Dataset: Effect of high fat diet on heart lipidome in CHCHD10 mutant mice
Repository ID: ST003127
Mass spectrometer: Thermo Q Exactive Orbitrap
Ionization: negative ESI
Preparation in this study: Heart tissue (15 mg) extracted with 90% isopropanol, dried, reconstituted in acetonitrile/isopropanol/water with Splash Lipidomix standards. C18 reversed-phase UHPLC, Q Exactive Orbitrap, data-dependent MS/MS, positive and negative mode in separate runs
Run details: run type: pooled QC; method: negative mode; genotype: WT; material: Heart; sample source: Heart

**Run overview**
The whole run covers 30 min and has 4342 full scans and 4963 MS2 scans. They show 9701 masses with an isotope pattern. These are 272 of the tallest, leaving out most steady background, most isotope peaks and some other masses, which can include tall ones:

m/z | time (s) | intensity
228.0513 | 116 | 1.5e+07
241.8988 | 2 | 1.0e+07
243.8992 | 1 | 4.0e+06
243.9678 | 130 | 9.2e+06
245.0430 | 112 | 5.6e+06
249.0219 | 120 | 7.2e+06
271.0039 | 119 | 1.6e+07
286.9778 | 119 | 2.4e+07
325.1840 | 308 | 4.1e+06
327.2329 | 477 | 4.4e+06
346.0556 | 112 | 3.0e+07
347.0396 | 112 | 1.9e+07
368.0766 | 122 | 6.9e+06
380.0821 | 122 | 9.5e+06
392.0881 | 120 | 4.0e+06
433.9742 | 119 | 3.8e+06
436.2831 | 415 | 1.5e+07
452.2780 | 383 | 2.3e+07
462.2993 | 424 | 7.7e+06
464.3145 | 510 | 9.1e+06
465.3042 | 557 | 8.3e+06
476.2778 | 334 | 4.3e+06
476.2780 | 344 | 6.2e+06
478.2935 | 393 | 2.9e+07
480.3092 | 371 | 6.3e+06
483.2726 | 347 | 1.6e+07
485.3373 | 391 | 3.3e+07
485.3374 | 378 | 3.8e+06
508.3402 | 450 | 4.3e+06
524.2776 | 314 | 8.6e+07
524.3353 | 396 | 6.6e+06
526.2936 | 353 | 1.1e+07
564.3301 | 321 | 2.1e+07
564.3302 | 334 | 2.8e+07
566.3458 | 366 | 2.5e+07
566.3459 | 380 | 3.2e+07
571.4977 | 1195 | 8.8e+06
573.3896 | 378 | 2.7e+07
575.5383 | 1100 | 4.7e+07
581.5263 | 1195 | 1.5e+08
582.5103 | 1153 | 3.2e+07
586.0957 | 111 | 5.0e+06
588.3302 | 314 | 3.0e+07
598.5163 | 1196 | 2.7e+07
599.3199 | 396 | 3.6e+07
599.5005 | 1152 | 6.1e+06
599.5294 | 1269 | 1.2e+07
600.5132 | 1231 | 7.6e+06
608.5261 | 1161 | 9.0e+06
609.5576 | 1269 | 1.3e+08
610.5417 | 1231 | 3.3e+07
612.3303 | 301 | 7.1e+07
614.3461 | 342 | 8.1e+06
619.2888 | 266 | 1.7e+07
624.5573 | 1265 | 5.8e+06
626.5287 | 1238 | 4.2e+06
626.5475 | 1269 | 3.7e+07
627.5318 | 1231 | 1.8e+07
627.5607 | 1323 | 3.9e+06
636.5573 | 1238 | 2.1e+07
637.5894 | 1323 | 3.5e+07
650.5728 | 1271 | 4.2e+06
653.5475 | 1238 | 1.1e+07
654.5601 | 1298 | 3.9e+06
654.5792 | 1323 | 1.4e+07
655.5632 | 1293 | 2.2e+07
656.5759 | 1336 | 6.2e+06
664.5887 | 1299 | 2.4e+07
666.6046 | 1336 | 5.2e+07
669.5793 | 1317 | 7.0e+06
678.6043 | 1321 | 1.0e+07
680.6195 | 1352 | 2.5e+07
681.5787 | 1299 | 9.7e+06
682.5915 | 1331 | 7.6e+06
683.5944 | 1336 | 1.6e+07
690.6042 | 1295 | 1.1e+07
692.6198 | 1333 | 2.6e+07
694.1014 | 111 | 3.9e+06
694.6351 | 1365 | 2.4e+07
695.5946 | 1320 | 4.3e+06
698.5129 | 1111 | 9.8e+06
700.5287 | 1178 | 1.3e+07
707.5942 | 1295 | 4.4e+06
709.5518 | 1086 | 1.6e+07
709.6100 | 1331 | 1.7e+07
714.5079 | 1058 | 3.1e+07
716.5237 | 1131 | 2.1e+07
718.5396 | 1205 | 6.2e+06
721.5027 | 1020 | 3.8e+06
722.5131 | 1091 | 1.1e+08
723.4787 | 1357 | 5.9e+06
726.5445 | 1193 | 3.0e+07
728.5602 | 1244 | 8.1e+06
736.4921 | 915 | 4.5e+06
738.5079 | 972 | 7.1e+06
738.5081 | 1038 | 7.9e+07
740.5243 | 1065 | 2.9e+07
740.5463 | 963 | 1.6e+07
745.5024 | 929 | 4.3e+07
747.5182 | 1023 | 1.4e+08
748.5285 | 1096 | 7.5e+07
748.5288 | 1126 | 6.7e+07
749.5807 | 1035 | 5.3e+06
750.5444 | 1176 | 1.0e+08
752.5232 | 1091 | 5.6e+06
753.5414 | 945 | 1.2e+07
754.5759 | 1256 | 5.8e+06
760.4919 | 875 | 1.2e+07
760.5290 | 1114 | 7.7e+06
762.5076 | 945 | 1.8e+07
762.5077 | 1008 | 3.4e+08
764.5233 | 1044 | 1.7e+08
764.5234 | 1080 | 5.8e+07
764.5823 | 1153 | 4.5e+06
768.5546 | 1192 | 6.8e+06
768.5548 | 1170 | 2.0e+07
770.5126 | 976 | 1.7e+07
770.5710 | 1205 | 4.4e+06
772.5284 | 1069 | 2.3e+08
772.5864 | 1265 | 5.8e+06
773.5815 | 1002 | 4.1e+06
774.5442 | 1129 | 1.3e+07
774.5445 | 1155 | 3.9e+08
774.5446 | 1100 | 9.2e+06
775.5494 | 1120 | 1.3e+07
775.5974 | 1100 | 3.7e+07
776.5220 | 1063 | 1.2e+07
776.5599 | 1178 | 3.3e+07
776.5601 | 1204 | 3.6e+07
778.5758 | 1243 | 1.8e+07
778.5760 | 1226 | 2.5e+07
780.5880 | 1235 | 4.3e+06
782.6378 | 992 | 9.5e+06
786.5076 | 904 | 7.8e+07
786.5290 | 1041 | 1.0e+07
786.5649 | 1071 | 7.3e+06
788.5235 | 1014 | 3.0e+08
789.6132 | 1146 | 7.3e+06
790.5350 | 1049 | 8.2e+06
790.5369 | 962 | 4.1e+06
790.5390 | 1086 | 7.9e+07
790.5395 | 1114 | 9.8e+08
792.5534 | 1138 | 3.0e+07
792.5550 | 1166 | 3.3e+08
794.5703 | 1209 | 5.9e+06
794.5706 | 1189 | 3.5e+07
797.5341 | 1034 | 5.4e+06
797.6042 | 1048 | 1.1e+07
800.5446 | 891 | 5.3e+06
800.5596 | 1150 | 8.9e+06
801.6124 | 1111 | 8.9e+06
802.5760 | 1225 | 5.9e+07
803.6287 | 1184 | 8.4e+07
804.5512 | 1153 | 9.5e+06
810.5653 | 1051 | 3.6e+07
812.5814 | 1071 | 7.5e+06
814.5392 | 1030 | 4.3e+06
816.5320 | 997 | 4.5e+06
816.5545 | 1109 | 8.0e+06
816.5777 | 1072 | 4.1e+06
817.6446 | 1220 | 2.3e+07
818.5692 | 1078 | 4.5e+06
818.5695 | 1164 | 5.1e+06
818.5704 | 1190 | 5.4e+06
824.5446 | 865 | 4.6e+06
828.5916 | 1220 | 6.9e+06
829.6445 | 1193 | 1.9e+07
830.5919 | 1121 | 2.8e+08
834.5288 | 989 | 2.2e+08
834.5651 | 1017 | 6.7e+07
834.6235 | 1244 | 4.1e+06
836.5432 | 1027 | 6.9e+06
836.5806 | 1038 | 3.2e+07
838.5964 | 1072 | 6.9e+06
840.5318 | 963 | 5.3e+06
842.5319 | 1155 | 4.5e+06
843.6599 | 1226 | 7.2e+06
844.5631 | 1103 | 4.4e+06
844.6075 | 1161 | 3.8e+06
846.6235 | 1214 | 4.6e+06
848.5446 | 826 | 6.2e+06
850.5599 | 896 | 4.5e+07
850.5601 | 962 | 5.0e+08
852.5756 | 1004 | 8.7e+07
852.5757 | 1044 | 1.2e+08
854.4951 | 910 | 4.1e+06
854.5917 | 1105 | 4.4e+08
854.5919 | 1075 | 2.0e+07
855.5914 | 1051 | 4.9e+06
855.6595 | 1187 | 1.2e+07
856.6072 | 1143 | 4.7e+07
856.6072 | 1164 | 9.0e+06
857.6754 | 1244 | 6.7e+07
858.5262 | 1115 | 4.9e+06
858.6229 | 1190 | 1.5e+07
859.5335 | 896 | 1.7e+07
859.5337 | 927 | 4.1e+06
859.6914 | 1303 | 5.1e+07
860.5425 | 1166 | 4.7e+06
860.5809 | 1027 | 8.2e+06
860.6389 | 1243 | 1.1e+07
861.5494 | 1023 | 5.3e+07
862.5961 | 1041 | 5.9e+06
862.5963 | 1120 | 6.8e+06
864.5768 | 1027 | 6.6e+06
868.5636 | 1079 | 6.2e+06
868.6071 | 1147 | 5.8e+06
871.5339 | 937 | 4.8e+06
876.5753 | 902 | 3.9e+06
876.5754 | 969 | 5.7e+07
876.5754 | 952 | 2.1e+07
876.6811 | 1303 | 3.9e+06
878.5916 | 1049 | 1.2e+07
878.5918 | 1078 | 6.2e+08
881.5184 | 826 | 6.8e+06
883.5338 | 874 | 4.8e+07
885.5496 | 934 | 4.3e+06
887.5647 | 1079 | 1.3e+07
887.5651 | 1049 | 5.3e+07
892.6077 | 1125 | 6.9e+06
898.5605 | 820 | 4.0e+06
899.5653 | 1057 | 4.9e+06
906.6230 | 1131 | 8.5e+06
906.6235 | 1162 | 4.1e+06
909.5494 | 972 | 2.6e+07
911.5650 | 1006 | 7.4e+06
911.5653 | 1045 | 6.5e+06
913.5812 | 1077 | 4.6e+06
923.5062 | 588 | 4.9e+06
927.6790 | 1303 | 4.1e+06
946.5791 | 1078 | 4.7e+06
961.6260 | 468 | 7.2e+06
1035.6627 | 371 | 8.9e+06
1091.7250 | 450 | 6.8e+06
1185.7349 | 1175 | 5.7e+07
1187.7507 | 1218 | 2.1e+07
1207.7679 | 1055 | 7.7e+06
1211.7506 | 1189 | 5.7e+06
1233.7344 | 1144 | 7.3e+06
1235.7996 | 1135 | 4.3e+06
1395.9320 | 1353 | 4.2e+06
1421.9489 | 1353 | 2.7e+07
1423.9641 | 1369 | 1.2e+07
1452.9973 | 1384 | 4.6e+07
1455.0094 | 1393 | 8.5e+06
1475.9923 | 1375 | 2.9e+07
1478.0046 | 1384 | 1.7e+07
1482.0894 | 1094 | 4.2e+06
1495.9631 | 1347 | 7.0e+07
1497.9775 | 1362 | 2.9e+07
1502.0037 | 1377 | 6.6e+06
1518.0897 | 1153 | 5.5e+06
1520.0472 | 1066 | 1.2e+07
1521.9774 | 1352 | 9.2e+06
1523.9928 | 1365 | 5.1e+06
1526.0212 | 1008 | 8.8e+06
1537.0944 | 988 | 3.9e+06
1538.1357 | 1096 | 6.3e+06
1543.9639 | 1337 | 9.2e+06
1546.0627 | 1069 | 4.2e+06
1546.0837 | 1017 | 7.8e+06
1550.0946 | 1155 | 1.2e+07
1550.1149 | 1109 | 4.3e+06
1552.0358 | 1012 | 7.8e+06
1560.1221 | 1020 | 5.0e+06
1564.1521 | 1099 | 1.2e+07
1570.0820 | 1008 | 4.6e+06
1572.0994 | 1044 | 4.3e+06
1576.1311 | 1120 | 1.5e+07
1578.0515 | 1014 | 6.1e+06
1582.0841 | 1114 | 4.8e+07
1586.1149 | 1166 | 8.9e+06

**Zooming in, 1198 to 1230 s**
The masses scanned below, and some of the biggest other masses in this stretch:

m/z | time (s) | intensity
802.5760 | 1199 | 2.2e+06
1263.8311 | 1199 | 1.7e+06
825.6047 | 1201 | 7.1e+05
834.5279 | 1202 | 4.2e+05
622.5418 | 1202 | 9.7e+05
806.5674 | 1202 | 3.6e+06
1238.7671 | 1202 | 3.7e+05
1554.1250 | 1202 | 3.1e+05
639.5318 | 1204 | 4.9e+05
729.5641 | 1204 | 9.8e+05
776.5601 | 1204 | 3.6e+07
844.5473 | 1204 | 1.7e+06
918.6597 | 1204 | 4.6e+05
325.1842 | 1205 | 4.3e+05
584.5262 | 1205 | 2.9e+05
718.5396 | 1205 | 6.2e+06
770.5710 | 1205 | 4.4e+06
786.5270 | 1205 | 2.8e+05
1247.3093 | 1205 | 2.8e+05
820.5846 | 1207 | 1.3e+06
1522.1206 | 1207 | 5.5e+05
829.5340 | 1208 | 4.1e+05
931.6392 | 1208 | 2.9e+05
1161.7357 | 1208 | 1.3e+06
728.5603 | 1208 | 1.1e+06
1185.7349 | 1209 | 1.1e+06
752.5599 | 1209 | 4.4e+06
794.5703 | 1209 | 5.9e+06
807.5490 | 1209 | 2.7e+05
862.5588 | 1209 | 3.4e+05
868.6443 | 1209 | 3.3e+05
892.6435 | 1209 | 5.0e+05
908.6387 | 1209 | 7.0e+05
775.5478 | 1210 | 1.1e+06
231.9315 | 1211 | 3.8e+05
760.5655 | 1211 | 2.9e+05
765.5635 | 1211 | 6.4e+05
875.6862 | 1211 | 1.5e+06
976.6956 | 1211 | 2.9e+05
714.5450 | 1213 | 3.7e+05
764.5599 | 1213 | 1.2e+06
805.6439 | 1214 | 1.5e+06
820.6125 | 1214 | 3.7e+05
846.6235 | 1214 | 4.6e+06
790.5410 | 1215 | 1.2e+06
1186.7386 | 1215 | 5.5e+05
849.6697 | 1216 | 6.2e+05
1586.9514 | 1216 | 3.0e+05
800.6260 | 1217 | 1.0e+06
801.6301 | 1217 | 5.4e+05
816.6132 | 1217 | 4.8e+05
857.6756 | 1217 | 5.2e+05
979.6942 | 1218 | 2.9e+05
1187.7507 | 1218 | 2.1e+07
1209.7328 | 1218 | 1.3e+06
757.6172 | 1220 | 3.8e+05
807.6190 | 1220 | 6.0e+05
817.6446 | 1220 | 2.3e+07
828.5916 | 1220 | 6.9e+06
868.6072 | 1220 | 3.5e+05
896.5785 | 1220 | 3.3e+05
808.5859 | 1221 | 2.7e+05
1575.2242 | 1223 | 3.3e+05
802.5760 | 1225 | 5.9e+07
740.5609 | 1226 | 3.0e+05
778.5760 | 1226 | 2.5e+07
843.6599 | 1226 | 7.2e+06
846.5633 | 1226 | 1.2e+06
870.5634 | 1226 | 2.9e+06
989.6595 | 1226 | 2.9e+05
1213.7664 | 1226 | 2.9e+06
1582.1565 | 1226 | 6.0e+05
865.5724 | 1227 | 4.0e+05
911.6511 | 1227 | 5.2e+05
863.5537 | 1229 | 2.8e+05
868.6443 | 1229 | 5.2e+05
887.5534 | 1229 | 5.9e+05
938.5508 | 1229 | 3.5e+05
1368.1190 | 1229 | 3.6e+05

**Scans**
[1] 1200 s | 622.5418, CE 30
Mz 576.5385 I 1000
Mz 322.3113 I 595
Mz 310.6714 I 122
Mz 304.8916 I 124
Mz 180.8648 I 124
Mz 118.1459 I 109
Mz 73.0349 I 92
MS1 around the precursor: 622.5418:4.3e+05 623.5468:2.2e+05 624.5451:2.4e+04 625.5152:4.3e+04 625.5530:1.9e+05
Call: The ion is C38H72NO5-.

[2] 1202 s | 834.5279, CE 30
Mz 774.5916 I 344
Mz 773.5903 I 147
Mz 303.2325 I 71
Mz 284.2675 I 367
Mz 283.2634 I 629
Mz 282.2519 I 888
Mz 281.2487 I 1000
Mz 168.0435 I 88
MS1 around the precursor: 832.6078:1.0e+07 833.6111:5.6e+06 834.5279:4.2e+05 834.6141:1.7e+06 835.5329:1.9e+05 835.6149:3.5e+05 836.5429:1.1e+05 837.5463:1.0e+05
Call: Probably PS 40:6, C46H78NO10P, as [M-H]-. Much of the strong signal is not assigned to this ion. The spectrum may be mixed.

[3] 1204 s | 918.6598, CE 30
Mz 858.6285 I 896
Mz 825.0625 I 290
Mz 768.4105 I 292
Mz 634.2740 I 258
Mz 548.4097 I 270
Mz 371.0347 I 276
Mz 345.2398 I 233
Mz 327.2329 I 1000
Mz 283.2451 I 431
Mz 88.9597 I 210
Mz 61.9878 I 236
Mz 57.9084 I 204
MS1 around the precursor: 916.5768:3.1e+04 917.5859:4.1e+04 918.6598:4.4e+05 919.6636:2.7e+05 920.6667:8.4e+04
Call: Ion formula probably C53H93NO9P-. Much of the strong signal is not assigned to this ion.

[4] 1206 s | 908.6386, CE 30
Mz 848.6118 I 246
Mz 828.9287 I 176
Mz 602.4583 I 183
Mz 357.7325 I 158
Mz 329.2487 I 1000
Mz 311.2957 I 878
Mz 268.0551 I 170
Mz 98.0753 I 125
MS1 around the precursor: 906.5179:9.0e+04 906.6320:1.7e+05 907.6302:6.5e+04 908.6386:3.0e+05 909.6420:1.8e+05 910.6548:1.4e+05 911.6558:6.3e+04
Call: Ion formula probably C51H91NO10P-. Likely class: Glycerophospholipids.
Peaks:
- 329.2487 C22H33O2-
- 311.2957 C20H39O2-

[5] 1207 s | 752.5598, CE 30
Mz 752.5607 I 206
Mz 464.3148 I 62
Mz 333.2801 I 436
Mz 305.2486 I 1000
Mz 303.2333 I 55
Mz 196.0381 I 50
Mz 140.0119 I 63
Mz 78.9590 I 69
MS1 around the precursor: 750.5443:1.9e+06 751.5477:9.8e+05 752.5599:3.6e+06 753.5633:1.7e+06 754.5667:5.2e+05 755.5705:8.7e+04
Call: C43H79NO7P-; most likely C43H80NO7P as [M-H]-. No structure assigned. Likely class: Glycerophospholipids.
Peaks:
- 752.5607 precursor
- 464.3148 C23H47NO6P-
- 333.2801 C22H37O2-
- 305.2486 C20H33O2-
- 303.2333 C20H31O2-
- 196.0381 C5H11NO5P-
- 140.0119 C2H7NO4P-
- 78.9590 O3P-

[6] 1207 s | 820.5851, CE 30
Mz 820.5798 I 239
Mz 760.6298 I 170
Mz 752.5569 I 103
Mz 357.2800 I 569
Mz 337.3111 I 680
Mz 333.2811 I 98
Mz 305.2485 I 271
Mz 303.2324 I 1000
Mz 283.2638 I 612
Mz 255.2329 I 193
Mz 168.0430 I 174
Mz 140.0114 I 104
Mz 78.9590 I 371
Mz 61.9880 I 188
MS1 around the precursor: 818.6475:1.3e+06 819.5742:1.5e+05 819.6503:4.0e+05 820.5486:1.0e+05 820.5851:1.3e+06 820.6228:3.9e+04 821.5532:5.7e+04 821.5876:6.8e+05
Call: Fragments are those of a phosphatidylethanolamine. Mass fits PE 42:5, C47H84NO8P, as [M-H]-.
Peaks:
- 820.5798 precursor
- 357.2800 C24H37O2-
- 337.3111 C22H41O2-
- 305.2485 C20H33O2-
- 303.2324 C20H31O2-
- 283.2638 C18H35O2-
- 255.2329 C16H31O2-
- 168.0430 C4H11NO4P-
- 140.0114 C2H7NO4P-
- 78.9590 O3P-

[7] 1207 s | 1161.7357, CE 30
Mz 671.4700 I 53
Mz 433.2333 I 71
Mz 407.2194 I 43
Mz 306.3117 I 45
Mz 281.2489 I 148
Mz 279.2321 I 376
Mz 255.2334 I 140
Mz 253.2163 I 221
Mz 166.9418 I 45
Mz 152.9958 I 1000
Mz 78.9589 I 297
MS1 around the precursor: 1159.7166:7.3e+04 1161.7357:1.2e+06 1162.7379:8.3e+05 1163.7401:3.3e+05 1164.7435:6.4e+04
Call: Ion formula probably C61H111O16P2-. Likely class: Glycerophospholipids.
Peaks:
- 407.2194 C19H36O7P-
- 281.2489 C18H33O2-
- 279.2321 C18H31O2-
- 255.2334 C16H31O2-
- 253.2163 C16H29O2-
- 152.9958 C3H6O5P-
- 78.9589 O3P-

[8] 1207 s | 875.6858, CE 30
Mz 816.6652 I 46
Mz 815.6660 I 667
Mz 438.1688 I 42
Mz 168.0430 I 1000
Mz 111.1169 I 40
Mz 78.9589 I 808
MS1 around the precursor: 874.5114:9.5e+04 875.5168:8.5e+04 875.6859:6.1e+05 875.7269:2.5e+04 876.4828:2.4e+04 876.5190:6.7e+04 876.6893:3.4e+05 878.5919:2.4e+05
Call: Probably SM 42:1;O3, C47H95N2O7P, as [M+HCOO]-.
Peaks:
- 815.6660 C46H92N2O7P- (C2H4O2 lost)
- 168.0430 C4H11NO4P-
- 111.1169 C8H15-
- 78.9589 O3P-

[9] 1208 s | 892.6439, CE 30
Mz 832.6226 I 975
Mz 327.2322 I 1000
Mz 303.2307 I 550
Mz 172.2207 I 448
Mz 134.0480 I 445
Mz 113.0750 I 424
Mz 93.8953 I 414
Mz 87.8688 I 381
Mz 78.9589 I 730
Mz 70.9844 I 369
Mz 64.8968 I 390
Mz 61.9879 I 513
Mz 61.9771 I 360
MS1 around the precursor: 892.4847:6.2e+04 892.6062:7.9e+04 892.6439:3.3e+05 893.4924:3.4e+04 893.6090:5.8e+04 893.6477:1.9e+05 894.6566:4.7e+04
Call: Ion formula probably C51H91NO9P-.

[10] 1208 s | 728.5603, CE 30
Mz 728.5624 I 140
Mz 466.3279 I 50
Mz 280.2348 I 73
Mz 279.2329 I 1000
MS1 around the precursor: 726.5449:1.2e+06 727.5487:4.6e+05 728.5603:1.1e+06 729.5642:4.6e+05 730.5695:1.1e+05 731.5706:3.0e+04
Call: C41H79NO7P-; most likely C41H80NO7P as [M-H]-. No structure assigned. Likely class: Glycerophospholipids.
Peaks:
- 728.5624 precursor
- 279.2329 C18H31O2-

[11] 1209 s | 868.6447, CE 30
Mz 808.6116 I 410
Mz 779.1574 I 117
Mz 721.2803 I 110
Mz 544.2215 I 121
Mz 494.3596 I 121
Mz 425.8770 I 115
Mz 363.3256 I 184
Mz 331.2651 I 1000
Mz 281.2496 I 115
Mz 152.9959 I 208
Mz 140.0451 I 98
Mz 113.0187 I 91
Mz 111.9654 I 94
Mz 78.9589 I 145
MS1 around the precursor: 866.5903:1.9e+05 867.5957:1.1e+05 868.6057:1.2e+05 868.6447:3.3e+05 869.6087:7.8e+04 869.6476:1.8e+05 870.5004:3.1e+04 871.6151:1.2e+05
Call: Probably PC O-40:4, C48H90NO7P, as [M+HCOO]-. This scan alone may not settle the call.
Peaks:
- 494.3596 C29H50O6-•
- 331.2651 C22H35O2-
- 152.9959 C3H6O5P-
- 78.9589 O3P-

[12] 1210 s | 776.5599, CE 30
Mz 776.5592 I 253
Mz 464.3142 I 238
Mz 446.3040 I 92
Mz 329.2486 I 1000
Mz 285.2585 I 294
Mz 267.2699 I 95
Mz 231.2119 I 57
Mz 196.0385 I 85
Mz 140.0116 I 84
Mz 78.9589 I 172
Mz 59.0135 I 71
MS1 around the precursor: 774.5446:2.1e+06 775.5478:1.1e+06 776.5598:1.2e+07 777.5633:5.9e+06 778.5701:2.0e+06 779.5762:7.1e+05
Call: C45H79NO7P-; most likely C45H80NO7P as [M-H]-. No structure assigned. Likely class: Glycerophospholipids.
Peaks:
- 776.5592 precursor
- 464.3142 C23H47NO6P-
- 446.3040 C23H45NO5P-
- 329.2486 C22H33O2-
- 285.2585 C21H33-
- 267.2699 C18H35O-
- 231.2119 C17H27-
- 196.0385 C5H11NO5P-
- 140.0116 C2H7NO4P-
- 78.9589 O3P-
- 59.0135 C2H3O2-

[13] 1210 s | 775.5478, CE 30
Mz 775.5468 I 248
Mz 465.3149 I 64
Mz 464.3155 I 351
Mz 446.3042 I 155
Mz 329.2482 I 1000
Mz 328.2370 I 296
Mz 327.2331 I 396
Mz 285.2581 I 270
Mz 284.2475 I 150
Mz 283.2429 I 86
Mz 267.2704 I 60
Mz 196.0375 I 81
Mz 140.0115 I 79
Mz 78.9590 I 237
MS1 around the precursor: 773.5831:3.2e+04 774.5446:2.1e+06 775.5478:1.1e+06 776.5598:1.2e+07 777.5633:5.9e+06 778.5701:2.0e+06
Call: Tentatively the lipid PE O-40:7 (C45H78NO7P, [M-H]-). The selected precursor is its M+1 isotope peak.

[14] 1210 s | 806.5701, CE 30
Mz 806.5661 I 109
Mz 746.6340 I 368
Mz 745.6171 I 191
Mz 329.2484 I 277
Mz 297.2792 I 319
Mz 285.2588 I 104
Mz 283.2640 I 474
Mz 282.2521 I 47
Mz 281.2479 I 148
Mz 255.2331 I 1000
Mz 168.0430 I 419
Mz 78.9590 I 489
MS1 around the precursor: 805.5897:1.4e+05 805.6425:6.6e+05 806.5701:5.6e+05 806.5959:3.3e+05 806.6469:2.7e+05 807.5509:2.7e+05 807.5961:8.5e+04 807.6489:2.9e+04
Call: Ion formula probably C46H81NO8P-. Likely class: Glycerophospholipids. The spectrum may be mixed.
Peaks:
- 806.5661 precursor
- 329.2484 C22H33O2-
- 297.2792 C19H37O2-
- 285.2588 C21H33-
- 283.2640 C18H35O2-
- 281.2479 C18H33O2-
- 255.2331 C16H31O2-
- 168.0430 C4H11NO4P-
- 78.9590 O3P-

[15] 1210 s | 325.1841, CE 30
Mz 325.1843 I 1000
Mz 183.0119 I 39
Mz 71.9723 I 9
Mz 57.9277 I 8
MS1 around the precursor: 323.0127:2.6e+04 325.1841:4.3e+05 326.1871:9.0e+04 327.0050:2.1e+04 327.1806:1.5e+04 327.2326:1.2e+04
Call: C18H29O3S-; most likely C18H30O3S as [M-H]-. No structure assigned. Likely class: Benzene and substituted derivatives.
Peaks:
- 325.1843 precursor
- 183.0119 C8H7O3S-

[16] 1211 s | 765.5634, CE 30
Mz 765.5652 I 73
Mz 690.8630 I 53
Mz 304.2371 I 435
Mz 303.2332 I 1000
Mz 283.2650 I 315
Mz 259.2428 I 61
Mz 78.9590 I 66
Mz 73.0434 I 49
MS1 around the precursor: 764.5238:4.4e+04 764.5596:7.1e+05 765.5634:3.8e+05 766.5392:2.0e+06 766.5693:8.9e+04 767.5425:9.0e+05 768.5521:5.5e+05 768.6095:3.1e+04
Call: Ion formula probably C44H79NO7P-.

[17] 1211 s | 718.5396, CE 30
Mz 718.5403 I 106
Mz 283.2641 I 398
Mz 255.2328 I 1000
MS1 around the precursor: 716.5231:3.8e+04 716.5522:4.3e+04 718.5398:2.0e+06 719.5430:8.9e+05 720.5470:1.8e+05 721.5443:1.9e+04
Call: Lipid: PE 16:0_18:0 (C39H78NO8P, [M-H]-). The spectrum gives chain length, not branching or attachment site.
Peaks:
- 718.5403 precursor
- 283.2641 C18H35O2-
- 255.2328 C16H31O2-

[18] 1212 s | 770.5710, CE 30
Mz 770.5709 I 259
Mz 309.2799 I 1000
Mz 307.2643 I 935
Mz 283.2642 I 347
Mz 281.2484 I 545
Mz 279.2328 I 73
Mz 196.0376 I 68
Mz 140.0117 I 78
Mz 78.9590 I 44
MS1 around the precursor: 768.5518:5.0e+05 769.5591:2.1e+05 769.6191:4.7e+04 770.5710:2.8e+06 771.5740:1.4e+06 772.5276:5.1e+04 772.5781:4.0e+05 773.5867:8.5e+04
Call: Fragments are those of a phosphatidylethanolamine. Mass fits PE 38:2, C43H82NO8P, as [M-H]-.
Peaks:
- 770.5709 precursor
- 309.2799 C20H37O2-
- 307.2643 C20H35O2-
- 283.2642 C18H35O2-
- 281.2484 C18H33O2-
- 279.2328 C18H31O2-
- 196.0376 C5H11NO5P-
- 140.0117 C2H7NO4P-
- 78.9590 O3P-

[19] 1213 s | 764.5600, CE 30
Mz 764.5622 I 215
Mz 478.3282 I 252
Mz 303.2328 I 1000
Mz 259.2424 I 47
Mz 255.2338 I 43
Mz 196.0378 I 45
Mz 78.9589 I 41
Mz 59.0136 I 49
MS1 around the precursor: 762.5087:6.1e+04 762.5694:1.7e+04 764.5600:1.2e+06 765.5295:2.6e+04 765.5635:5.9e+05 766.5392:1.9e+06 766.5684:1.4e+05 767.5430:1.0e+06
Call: Ion formula probably C44H79NO7P-.
Peaks:
- 764.5622 precursor
- 303.2328 C20H31O2-
- 259.2424 C19H31-
- 255.2338 C16H31O2-
- 196.0378 C5H11NO5P-
- 78.9589 O3P-
- 59.0136 C2H3O2-

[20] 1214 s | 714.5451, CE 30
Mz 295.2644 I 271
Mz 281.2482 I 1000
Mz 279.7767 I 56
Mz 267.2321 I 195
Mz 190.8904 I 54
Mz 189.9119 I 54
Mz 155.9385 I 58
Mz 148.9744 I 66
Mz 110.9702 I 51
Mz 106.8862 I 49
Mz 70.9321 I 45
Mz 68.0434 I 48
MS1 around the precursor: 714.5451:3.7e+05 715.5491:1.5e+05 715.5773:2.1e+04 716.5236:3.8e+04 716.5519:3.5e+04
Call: Formula candidates: C40H77NO7P- 0.90; C47H72NO4- 0.09. The first would be C40H78NO7P as [M-H]-. Assuming C40H77NO7P-: assigned product ions: 295.2644 C19H35O2-, 281.2482 C18H33O2-, 267.2321 C17H31O2-.

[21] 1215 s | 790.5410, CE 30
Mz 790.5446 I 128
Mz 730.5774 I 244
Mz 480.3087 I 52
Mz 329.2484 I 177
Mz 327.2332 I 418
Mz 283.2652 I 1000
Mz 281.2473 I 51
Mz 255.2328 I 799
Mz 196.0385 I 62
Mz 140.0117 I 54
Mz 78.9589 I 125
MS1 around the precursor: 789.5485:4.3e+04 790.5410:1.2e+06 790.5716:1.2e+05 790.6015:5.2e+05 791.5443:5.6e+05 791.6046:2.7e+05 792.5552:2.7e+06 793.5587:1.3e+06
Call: The fragments point to phosphatidylethanolamine: PE 18:0_22:6, C45H78NO8P, [M-H]-.
Peaks:
- 790.5446 precursor
- 480.3087 C23H47NO7P-
- 329.2484 C22H33O2-
- 327.2332 C22H31O2-
- 255.2328 C16H31O2-
- 196.0385 C5H11NO5P-
- 140.0117 C2H7NO4P-
- 78.9589 O3P-

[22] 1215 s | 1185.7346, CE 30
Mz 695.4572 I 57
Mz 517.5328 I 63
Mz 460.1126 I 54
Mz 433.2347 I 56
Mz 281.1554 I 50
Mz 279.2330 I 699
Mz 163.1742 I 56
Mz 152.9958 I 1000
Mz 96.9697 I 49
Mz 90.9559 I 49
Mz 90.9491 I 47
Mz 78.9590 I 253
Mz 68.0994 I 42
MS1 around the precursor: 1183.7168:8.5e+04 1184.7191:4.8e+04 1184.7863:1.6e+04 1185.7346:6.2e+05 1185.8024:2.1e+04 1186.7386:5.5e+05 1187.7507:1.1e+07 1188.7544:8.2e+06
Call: C63H111O16P2-; most likely C63H112O16P2 as [M-H]-. No structure assigned.
Peaks:
- 433.2347 C21H38O7P-
- 281.1554 C19H21O2-
- 279.2330 C18H31O2-
- 152.9958 C3H6O5P-
- 96.9697 H2O4P-
- 78.9590 O3P-

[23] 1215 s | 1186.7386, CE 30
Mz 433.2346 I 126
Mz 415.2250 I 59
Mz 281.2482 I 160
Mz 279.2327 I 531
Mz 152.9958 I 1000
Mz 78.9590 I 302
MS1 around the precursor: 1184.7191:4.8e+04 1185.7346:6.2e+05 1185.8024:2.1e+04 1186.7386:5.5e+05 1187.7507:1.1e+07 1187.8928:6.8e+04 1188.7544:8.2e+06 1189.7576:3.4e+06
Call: Ion formula probably C63H111O16P2-. The selected precursor is its M+1 isotope peak.

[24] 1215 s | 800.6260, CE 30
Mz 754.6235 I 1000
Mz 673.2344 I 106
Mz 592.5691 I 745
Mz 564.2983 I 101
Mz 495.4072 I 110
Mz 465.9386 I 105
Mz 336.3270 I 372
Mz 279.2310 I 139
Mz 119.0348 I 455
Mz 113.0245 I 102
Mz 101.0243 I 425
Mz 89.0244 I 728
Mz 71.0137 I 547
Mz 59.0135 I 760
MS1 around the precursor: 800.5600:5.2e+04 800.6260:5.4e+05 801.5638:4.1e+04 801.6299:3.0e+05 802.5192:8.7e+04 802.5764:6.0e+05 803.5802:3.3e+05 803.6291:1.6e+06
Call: The ion is C45H86NO10-. Likely class: Sphingolipids.
Peaks:
- 592.5691 C38H74NO3-
- 336.3270 C22H42NO-
- 119.0348 C4H7O4-
- 113.0245 C5H5O3-
- 101.0243 C4H5O3-
- 89.0244 C3H5O3-
- 71.0137 C3H3O2-
- 59.0135 C2H3O2-

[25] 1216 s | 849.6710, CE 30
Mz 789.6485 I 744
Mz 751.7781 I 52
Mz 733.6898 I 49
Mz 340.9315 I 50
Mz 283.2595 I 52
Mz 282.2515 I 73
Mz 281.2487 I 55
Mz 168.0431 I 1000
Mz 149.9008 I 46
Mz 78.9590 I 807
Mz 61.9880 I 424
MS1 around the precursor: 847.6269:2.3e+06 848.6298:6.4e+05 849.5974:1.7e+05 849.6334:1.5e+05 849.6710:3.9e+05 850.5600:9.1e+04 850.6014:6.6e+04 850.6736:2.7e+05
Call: The ion is C46H94N2O9P-.
Peaks:
- 789.6485 C44H90N2O7P- (C2H4O2 lost)
- 281.2487 C18H33O2-
- 168.0431 C4H11NO4P-
- 78.9590 O3P-

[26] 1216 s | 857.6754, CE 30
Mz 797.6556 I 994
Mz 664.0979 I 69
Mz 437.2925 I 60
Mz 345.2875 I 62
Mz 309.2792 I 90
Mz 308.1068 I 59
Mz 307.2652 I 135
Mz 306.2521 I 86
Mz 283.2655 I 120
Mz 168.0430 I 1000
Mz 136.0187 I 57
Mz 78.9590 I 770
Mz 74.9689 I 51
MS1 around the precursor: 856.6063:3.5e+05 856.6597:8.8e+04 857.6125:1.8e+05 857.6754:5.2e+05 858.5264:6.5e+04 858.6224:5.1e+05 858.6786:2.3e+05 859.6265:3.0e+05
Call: sphingomyelin; SM 42:2;O2; C47H93N2O6P; [M+HCOO]-.
Peaks:
- 797.6556 C46H90N2O6P- (C2H4O2 lost)
- 437.2925 C24H42N2O3P-
- 309.2792 C20H37O2-
- 168.0430 C4H11NO4P-
- 78.9590 O3P-

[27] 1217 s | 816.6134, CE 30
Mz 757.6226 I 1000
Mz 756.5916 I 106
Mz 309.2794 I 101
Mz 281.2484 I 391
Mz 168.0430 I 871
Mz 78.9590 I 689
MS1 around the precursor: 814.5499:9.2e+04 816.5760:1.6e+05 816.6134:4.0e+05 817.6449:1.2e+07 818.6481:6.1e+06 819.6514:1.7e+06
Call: Ion formula probably C45H87NO9P-. Likely class: Glycerophospholipids.
Peaks:
- 756.5916 C43H83NO7P- (C2H4O2 lost)
- 309.2794 C20H37O2-
- 281.2484 C18H33O2-
- 168.0430 C4H11NO4P-
- 78.9590 O3P-

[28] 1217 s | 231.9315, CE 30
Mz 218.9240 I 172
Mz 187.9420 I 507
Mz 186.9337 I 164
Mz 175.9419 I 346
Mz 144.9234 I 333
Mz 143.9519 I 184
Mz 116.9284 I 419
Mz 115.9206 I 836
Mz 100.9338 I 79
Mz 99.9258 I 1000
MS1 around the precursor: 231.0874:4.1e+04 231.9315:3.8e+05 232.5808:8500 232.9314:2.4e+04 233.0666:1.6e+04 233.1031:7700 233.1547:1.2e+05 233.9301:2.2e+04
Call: Likely inorganic or metal-containing ion.

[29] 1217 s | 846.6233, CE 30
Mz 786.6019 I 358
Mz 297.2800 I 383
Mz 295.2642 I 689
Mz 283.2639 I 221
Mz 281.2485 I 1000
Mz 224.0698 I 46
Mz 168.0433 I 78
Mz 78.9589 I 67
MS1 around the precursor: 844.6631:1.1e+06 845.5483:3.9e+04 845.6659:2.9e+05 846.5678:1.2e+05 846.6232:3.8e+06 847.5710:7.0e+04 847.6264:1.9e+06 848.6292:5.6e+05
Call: PC 37:1, C45H88NO8P, [M+HCOO]-; phosphatidylcholine by its class-specific fragments.
Peaks:
- 786.6019 C44H85NO8P- (C2H4O2 lost)
- 297.2800 C19H37O2-
- 295.2642 C19H35O2-
- 283.2639 C18H35O2-
- 281.2485 C18H33O2-
- 224.0698 C7H15NO5P-
- 168.0433 C4H11NO4P-
- 78.9589 O3P-

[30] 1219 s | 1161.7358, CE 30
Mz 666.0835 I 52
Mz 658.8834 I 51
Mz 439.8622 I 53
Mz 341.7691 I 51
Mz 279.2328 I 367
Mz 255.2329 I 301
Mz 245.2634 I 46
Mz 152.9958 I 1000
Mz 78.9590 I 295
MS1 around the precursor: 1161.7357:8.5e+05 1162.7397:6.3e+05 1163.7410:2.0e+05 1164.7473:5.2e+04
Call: Ion formula probably C61H111O16P2-. Likely class: Glycerophospholipids.
Peaks:
- 279.2328 C18H31O2-
- 255.2329 C16H31O2-
- 152.9958 C3H6O5P-
- 78.9590 O3P-
Candidates for C61H112O16P2 [M-H]-, with the chance of each:
- CCCCCC=CCC=CCCCCCCCC(=O)OCC(O)COP(=O)(O)OCC(O)COP(=O)(O)OCC(COC(=O)CCCCCCCCCCCCCCC)OC(=O)CCCCCCCC=CCC=CCCCCC, p=0.06
- CCCCCC=CCC=CCCCCCCCC(=O)OCC(O)COP(=O)(O)OCC(O)COP(=O)(O)OCC(COC(=O)CCCCCCCC=CCC=CCCCCC)OC(=O)CCCCCCCCCCCCCCC, p=0.04
- something else, p=0.90

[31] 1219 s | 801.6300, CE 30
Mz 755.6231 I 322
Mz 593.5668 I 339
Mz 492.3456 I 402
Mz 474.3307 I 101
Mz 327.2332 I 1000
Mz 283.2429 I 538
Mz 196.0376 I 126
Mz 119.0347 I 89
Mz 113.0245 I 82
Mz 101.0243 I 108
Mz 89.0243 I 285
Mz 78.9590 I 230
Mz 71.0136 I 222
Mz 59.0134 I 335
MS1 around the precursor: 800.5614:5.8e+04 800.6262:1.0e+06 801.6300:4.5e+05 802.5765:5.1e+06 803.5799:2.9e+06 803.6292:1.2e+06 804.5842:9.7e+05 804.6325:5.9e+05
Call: The ion is C45H86NO10-. The selected precursor is its M+1 isotope peak.

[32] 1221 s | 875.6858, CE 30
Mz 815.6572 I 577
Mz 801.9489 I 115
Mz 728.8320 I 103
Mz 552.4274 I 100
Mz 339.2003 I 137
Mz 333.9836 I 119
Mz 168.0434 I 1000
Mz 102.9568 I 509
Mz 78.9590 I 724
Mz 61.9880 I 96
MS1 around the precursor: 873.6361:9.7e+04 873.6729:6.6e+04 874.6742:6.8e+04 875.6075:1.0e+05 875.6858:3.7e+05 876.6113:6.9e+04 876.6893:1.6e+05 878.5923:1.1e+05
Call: Probably SM 42:1;O3, C47H95N2O7P, as [M+HCOO]-.
Peaks:
- 552.4274 C32H58NO6-
- 168.0434 C4H11NO4P-
- 78.9590 O3P-

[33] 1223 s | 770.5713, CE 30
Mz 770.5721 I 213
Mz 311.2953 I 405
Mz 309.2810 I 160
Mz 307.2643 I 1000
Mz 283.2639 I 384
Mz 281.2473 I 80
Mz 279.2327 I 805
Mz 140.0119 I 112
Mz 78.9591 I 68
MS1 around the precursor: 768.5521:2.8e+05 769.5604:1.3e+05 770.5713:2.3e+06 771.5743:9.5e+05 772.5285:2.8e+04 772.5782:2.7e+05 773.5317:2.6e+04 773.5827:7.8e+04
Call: PE 38:2, C43H82NO8P, [M-H]-; phosphatidylethanolamine by its class-specific fragments.
Peaks:
- 770.5721 precursor
- 311.2953 C20H39O2-
- 307.2643 C20H35O2-
- 283.2639 C18H35O2-
- 279.2327 C18H31O2-
- 140.0119 C2H7NO4P-
- 78.9591 O3P-

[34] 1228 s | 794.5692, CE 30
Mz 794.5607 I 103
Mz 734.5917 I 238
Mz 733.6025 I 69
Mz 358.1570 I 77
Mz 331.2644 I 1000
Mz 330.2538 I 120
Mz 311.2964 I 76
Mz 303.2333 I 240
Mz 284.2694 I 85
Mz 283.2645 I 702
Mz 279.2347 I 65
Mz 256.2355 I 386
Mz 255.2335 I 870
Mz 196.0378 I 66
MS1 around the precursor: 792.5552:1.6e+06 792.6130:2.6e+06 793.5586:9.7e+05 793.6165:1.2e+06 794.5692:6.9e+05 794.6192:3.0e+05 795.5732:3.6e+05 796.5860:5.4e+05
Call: The fragments point to phosphatidylethanolamine: PE 18:0_22:4, C45H82NO8P, [M-H]-.
Peaks:
- 358.1570 C20H25NO3P-
- 331.2644 C22H35O2-
- 311.2964 C20H39O2-
- 303.2333 C20H31O2-
- 283.2645 C18H35O2-
- 255.2335 C16H31O2-
- 196.0378 C5H11NO5P-

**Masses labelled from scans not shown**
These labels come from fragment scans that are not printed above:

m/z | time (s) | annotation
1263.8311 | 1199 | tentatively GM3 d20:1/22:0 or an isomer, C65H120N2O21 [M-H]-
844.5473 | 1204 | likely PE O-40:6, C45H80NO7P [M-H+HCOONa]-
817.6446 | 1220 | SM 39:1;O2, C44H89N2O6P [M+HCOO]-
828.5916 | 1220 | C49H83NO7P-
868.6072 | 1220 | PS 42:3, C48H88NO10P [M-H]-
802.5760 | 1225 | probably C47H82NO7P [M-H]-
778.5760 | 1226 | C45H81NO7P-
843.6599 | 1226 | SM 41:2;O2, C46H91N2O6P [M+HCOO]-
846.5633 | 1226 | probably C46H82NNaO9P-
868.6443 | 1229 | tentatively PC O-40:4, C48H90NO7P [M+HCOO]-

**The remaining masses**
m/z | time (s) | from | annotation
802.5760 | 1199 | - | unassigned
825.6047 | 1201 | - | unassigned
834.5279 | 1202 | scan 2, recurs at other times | likely PS 40:6, C46H78NO10P [M-H]- (the spectrum may be mixed) (perhaps background, or a peak's tail)
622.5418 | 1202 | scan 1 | probably C38H72NO5-
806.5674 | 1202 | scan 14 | tentatively C46H81NO8P- (the spectrum may be mixed)
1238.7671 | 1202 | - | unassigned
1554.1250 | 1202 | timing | probably [2M-H]- of the molecule that gives 844.5473 (likely PE O-40:6)
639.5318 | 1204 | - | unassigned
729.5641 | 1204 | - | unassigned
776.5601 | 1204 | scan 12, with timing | probably [M-H]- of the molecule that gives 844.5473 (likely PE O-40:6)
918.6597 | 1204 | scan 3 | tentatively C53H93NO9P- (the spectrum may be mixed)
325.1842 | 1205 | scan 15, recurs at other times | probably C18H30O3S [M-H]- (perhaps background, or a peak's tail)
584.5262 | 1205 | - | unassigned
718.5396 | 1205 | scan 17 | PE 16:0_18:0, C39H78NO8P [M-H]-
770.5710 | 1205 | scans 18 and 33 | PE 38:2, C43H82NO8P [M-H]-
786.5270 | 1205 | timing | probably [M-H+HCOONa]- of the molecule that gives 718.5396 (PE 16:0_18:0)
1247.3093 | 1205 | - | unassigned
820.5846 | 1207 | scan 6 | PE 42:5, C47H84NO8P [M-H]-
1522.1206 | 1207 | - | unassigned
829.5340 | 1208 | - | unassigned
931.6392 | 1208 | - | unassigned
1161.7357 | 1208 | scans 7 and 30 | tentatively C61H111O16P2-
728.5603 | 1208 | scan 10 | probably C41H80NO7P [M-H]-
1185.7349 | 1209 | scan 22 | probably C63H112O16P2 [M-H]-
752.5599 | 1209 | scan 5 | probably C43H80NO7P [M-H]-
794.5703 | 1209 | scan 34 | PE 18:0_22:4, C45H82NO8P [M-H]-
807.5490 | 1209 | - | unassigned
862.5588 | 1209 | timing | probably [M-H+HCOONa]- of the molecule that gives 794.5703 (PE 18:0_22:4)
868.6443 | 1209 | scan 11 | likely PC O-40:4, C48H90NO7P [M+HCOO]-
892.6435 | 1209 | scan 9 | tentatively C51H91NO9P-
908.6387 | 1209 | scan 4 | tentatively C51H91NO10P-
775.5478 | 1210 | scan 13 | perhaps an isotope peak of C45H77NO7P-
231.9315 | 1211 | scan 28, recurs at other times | probably an inorganic or metal-containing ion (perhaps background, or a peak's tail)
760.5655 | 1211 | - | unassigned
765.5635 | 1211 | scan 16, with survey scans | probably an isotope peak of 764.5599
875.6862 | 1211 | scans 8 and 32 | likely SM 42:1;O3, C47H95N2O7P [M+HCOO]-
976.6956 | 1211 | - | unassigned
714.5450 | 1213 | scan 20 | unassigned
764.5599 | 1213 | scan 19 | tentatively C44H79NO7P-
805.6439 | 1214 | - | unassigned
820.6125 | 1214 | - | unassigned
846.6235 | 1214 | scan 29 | PC 37:1, C45H88NO8P [M+HCOO]-
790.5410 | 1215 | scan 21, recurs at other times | PE 18:0_22:6, C45H78NO8P [M-H]- (perhaps background, or a peak's tail)
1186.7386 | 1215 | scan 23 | perhaps an isotope peak of C63H111O16P2-
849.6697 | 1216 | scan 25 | C46H94N2O9P-
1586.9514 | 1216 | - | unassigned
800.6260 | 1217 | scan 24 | C45H86NO10-
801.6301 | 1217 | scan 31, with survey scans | probably an isotope peak of 800.6260
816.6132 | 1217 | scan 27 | tentatively C45H87NO9P-
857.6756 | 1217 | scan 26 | SM 42:2;O2, C47H93N2O6P [M+HCOO]-
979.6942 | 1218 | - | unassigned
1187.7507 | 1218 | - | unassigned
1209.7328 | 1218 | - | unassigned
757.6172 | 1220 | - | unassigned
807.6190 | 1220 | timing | probably [M+Cl]- of the molecule that gives 817.6446 (SM 39:1;O2)
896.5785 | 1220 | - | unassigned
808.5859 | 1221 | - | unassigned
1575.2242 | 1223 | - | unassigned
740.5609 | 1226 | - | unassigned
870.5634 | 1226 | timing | probably [M-H+HCOONa]- of the molecule that gives 802.5760 (C47H82NO7P)
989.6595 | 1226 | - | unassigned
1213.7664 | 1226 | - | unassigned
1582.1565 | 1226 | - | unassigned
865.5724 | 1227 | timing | probably [M+NO3]- of the molecule that gives 802.5760 (C47H82NO7P)
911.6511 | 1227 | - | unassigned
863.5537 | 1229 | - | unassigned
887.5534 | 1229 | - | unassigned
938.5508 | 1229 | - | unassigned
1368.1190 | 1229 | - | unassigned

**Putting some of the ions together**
- At 1204 s, 3 masses probably come from one molecule, likely PE O-40:6 (C45H80NO7P): 844.5473 [M-H+HCOONa]-, 776.5601 [M-H]- and 1554.1250 [2M-H]-.
- At 1205 s, 2 masses probably come from one molecule, PE 16:0_18:0 (C39H78NO8P): 718.5396 [M-H]- and 786.5270 [M-H+HCOONa]-.
- At 1209 s, 2 masses probably come from one molecule, PE 18:0_22:4 (C45H82NO8P): 794.5703 [M-H]- and 862.5588 [M-H+HCOONa]-.
- At 1220 s, 2 masses probably come from one molecule, SM 39:1;O2 (C44H89N2O6P): 817.6446 [M+HCOO]- and 807.6190 [M+Cl]-.
- At 1225 s, 3 masses probably come from one molecule, C47H82NO7P: 802.5760 [M-H]-, 865.5724 [M+NO3]- and 870.5634 [M-H+HCOONa]-.